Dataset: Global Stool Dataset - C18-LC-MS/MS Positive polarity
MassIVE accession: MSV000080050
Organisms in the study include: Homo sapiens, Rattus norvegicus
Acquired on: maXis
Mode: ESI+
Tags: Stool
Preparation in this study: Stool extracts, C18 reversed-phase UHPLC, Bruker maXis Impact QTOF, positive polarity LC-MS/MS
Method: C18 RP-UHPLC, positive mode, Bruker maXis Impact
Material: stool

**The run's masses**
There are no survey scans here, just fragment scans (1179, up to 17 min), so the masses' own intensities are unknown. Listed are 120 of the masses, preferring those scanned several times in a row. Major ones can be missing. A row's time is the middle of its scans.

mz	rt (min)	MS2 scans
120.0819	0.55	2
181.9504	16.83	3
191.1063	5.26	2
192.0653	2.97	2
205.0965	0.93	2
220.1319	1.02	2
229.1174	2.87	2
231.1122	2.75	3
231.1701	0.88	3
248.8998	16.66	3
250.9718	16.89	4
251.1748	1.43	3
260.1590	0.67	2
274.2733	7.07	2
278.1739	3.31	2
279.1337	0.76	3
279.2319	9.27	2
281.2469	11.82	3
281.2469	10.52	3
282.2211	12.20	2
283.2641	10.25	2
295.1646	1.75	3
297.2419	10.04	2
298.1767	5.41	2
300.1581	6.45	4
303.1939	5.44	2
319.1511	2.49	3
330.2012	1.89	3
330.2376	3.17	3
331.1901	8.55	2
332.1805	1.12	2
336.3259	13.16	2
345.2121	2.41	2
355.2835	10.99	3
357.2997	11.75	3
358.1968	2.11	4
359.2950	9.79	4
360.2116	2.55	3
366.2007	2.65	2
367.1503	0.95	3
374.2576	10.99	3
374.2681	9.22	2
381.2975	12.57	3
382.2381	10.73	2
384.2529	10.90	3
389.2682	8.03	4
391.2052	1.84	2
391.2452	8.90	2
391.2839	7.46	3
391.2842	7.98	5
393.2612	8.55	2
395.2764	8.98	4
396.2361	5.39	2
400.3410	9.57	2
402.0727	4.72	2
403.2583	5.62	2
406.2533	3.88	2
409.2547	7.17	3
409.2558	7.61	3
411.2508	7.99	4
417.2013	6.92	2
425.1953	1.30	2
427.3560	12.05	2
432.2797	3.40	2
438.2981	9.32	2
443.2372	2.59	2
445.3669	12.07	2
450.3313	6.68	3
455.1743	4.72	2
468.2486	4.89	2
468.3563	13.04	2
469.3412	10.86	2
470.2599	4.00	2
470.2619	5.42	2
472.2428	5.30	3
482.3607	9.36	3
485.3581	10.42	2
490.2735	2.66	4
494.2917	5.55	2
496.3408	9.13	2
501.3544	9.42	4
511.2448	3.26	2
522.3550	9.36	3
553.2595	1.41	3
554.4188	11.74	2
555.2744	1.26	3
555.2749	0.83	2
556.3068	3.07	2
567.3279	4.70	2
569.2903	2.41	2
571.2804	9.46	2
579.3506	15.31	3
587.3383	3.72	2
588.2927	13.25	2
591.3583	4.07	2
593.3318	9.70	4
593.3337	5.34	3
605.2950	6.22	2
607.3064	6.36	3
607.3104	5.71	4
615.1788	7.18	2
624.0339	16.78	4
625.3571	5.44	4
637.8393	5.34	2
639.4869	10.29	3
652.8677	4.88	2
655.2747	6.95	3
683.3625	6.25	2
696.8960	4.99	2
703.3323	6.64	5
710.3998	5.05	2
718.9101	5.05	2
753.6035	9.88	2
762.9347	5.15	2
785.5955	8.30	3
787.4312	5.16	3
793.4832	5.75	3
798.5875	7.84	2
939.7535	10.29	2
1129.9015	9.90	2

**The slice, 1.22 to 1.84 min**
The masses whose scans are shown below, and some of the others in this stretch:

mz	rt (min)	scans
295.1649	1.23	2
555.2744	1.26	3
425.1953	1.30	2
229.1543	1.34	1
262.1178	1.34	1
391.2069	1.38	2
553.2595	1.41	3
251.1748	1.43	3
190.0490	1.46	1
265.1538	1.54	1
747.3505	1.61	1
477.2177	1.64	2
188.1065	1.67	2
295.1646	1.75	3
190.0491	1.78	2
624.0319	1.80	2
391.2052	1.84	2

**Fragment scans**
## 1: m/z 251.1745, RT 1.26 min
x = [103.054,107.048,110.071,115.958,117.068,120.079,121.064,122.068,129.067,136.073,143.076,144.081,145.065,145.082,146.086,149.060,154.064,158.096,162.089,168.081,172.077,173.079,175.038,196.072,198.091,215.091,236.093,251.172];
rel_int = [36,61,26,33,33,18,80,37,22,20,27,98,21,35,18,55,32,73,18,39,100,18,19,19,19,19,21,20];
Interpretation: Ion formula probably C14H23N2O2+. A better scan would help confirm this. Some main peaks are unassigned, so the spectrum may be mixed.

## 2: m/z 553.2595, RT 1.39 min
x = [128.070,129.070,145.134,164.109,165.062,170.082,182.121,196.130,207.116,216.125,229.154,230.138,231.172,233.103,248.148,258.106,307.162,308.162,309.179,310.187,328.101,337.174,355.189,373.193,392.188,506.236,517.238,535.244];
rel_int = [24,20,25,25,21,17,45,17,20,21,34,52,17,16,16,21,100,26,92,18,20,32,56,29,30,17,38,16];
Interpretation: Mass differences fit 2 H2O to 517.238, C12H20O10 to 229.154. Fragments with one fitting formula: 145.134 C7H17N2O+, 129.070 C10H9+.

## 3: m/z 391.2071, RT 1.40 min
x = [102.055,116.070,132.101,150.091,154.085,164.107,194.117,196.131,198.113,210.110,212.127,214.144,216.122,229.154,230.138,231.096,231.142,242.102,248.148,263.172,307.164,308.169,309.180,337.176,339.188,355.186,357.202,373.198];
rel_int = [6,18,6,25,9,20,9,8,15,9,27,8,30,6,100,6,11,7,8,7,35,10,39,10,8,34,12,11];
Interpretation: Likely formula C17H30N2O8 ([M+H]+, ion C17H31N2O8+). Confidence 0.95.
Ranked candidates for C17H30N2O8 [M+H]+:
  CC(C)CC(NCC(=O)C(O)C(O)C(O)CO)C(=O)N1CCCC1C(=O)O (in silico) 0.12
  CCC(C)C(NCC(=O)C(O)C(O)C(O)CO)C(=O)N1CCCC1C(=O)O (in silico) 0.04
  none of these 0.84
Peak formulas, by exact mass:
  102.055 C4H8NO2+
  116.070 C5H10NO2+
  132.101 C6H14NO2+
  150.091 C9H12NO+
  164.107 C10H14NO+
  194.117 C11H16NO2+
  212.127 C11H18NO3+
  214.144 C11H20NO3+
  216.122 C10H18NO4+
  229.154 C11H21N2O3+
  230.138 C11H20NO4+
  231.096 C9H15N2O5+
  242.102 C11H16NO5+
  248.148 C11H22NO5+
  307.164 C16H23N2O4+
  309.180 C16H25N2O4+
  337.176 C17H25N2O5+ (3 H2O lost)
  355.186 C17H27N2O6+ (2 H2O lost)
  373.198 C17H29N2O7+ (H2O lost)

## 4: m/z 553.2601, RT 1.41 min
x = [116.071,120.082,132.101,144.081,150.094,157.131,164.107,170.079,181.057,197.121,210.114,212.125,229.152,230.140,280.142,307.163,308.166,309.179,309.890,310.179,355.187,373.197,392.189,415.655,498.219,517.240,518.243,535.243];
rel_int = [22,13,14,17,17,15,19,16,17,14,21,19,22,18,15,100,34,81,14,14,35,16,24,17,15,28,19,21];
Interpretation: Mass differences fit 2 H2O to 517.240, C6H12O6 to 373.197, C12H20O10 to 229.152. Fragments with one fitting formula: 164.107 C10H14NO+, 144.081 C10H10N+, 116.071 C5H10NO2+.

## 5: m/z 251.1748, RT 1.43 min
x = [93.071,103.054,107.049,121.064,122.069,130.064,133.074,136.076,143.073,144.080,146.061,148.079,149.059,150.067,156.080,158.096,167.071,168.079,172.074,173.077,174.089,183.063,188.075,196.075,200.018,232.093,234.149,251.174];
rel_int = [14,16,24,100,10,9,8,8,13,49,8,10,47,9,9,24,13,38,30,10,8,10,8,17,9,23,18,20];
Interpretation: Ion formula probably C14H23N2O2+. Confidence 0.80.
Peak formulas, by exact mass:
  103.054 C8H7+
  107.049 C7H7O+
  121.064 C8H9O+
  130.064 C9H8N+
  136.076 C8H10NO+
  149.059 C9H9O2+
  156.080 C11H10N+
  158.096 C11H12N+
  234.149 C14H20NO2+ (NH3 lost)
  251.174 precursor

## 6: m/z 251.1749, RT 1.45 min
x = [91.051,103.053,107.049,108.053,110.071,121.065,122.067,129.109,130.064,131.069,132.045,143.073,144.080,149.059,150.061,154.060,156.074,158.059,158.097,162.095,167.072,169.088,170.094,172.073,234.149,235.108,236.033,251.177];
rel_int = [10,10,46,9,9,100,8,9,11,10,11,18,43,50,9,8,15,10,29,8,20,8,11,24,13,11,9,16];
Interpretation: Ion formula probably C14H23N2O2+. Confidence 0.88.
Peak formulas, by exact mass:
  103.053 C8H7+
  107.049 C7H7O+
  121.065 C8H9O+
  130.064 C9H8N+
  132.045 C8H6NO+
  149.059 C9H9O2+
  158.097 C11H12N+
  234.149 C14H20NO2+ (NH3 lost)
  251.177 precursor

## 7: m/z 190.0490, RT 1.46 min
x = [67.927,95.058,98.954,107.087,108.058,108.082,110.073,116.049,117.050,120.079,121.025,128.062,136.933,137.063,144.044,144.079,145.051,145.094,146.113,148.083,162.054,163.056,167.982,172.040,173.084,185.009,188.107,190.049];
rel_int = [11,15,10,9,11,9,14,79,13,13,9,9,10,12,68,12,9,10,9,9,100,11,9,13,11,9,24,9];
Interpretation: Likely formula C10H7NO3 ([M+H]+, ion C10H8NO3+). Confidence 0.76.
Peak formulas, by exact mass:
  108.058 C7H8O+•
  116.049 C8H6N+ (C2H2O3 lost)
  144.044 C9H6NO+ (CH2O2 lost)
  162.054 C9H8NO2+ (CO lost)
  190.049 precursor

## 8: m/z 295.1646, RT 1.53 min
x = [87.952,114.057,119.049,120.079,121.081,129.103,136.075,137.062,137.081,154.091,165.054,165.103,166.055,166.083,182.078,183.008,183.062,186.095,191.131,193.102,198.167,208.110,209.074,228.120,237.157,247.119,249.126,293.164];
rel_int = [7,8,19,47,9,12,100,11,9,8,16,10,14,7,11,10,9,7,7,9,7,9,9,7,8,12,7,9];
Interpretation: Likely formula C15H22N2O4 ([M+H]+, ion C15H23N2O4+). Confidence 0.82. Class: Carboxylic acids and derivatives.
Peak formulas, by exact mass:
  119.049 C8H7O+
  129.103 C6H13N2O+
  136.075 C8H10NO+
  165.054 C9H9O3+
  247.119 C14H17NO3+•

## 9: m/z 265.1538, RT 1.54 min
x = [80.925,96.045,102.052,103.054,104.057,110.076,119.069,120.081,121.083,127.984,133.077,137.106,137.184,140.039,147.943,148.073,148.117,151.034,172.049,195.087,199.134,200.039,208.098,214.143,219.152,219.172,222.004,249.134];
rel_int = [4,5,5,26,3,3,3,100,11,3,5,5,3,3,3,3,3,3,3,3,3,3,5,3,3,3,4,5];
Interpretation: Likely formula C14H20N2O3 ([M+H]+, ion C14H21N2O3+). Confidence 0.90.
Peak formulas, by exact mass:
  96.045 C5H6NO+
  103.054 C8H7+
  120.081 C8H10N+
  137.106 C8H13N2+

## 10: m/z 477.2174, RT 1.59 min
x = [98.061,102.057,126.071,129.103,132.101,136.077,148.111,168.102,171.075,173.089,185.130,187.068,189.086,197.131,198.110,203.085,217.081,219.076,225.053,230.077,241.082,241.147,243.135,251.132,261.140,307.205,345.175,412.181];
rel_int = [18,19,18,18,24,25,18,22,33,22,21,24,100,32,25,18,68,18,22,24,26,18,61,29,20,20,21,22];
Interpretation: Mass differences fit C5H8O4 to 345.175. Fragments with one fitting formula: 171.075 C7H11N2O3+, 148.111 C10H14N+, 98.061 C5H8NO+.

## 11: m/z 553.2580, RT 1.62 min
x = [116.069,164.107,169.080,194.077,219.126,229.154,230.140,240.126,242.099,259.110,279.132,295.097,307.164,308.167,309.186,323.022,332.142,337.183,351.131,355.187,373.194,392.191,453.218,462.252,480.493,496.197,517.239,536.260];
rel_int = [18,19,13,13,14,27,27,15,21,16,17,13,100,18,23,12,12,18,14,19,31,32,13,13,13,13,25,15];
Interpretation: Mass differences fit 2 H2O to 517.239, C6H12O6 to 373.194, C12H20O10 to 229.154. Ranked ion formulas (unconfirmed): C27H41N2O8S+, score 0.16.

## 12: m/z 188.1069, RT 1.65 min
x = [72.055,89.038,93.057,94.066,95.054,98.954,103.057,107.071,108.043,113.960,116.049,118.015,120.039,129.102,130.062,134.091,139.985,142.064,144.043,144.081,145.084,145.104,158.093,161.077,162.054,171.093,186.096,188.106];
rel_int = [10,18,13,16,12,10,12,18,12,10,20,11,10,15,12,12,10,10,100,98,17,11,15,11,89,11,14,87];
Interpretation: Likely formula C12H13NO ([M+H]+, ion C12H14NO+). Some main peaks are unassigned, so the spectrum may be mixed.

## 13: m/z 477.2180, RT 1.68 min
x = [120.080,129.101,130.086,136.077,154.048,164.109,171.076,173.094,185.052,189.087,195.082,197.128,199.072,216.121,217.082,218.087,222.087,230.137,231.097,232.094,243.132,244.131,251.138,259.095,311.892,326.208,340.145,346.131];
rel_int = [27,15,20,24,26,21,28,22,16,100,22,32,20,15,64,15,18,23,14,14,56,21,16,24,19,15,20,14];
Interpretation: Fragments with one fitting formula: 130.086 C6H12NO2+, 120.080 C8H10N+. Often a marker: 120.080 (phenylalanine immonium); isomers are possible.

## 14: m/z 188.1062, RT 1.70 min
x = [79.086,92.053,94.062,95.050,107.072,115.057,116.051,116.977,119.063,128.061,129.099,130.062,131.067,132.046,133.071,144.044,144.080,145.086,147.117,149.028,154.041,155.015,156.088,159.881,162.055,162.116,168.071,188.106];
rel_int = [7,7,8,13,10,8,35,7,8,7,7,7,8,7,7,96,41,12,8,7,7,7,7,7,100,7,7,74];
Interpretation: Ion formula probably C12H14NO+.

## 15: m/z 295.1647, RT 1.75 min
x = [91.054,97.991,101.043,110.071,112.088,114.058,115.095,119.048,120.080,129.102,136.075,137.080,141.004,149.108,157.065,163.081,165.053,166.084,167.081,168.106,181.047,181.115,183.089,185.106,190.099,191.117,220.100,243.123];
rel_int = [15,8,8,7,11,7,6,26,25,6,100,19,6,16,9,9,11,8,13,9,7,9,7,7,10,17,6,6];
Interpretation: Likely formula C15H22N2O4 ([M+H]+, ion C15H23N2O4+). Confidence 0.94. Class: Carboxylic acids and derivatives.
Peak formulas, by exact mass:
  91.054 C7H7+
  120.080 C8H10N+
  129.102 C6H13N2O+
  136.075 C8H10NO+
  157.065 C11H9O+
  167.081 C8H11N2O2+
  185.106 C12H13N2+
  191.117 C11H15N2O+

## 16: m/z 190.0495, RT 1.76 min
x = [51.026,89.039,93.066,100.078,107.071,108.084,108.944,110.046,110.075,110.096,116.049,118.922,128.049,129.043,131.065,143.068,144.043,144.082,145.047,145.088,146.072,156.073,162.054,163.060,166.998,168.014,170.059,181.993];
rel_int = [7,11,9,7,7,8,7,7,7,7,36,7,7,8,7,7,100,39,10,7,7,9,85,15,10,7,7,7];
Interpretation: Likely formula C10H7NO3 ([M+H]+, ion C10H8NO3+). Confidence 0.91.
Ranked candidates for C10H7NO3 [M+H]+:
  Kynurenic acid, O=C(O)c1cc(=O)c2ccccc2[nH]1 0.38
  8-hydroxy-2-quinolinecarboxylic acid, O=C(O)c1ccc2cccc(O)c2n1 0.04
  O=Cc1ccnc2c(O)c(O)ccc12 (in silico) 0.03
  none of these 0.55
Peak formulas, by exact mass:
  89.039 C7H5+
  116.049 C8H6N+ (C2H2O3 lost)
  128.049 C9H6N+ (CH2O3 lost)
  144.043 C9H6NO+ (CH2O2 lost)
  162.054 C9H8NO2+ (CO lost)

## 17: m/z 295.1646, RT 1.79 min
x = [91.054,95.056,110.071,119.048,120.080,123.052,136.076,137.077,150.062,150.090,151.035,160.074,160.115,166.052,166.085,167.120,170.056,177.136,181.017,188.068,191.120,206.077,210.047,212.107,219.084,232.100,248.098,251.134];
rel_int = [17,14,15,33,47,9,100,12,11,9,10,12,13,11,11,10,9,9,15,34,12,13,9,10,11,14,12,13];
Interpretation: Likely formula C15H22N2O4 ([M+H]+, ion C15H23N2O4+). Confidence 0.84.
Peak formulas, by exact mass:
  91.054 C7H7+
  119.048 C8H7O+
  120.080 C8H10N+
  136.076 C8H10NO+
  150.090 C9H12NO+
  160.074 C10H10NO+
  166.085 C9H12NO2+
  212.107 C14H14NO+

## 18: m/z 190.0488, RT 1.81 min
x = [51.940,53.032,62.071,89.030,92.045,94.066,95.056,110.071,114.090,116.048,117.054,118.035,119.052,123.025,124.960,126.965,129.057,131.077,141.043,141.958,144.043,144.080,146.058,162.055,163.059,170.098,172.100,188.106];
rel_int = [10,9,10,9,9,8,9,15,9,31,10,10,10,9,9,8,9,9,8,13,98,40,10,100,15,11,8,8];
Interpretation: Ion formula probably C10H8NO3+. Confidence 0.84.
Ranked candidates for C10H7NO3 [M+H]+:
  Kynurenic acid, O=C(O)c1cc(=O)c2ccccc2[nH]1 0.23
  8-hydroxy-2-quinolinecarboxylic acid, O=C(O)c1ccc2cccc(O)c2n1 0.04
  none of these 0.73
Peak formulas, by exact mass:
  116.048 C8H6N+ (C2H2O3 lost)
  144.043 C9H6NO+ (CH2O2 lost)
  162.055 C9H8NO2+ (CO lost)

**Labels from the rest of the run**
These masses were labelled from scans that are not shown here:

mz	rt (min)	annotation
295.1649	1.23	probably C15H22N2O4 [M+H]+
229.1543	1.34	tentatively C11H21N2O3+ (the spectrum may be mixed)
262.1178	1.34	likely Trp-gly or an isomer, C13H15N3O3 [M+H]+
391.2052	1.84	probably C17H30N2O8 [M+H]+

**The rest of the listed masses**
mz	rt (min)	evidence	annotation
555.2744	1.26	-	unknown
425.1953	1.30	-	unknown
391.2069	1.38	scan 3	probably C17H30N2O8 [M+H]+
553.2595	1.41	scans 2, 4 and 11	unknown
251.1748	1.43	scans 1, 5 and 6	tentatively C14H23N2O2+ (the spectrum may be mixed)
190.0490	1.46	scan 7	probably C10H7NO3 [M+H]+
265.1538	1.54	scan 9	probably C14H20N2O3 [M+H]+
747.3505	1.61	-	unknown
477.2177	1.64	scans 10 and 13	unknown
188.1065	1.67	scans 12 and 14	probably C12H13NO [M+H]+ (the spectrum may be mixed)
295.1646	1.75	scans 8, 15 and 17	probably C15H22N2O4 [M+H]+
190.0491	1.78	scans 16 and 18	probably C10H7NO3 [M+H]+
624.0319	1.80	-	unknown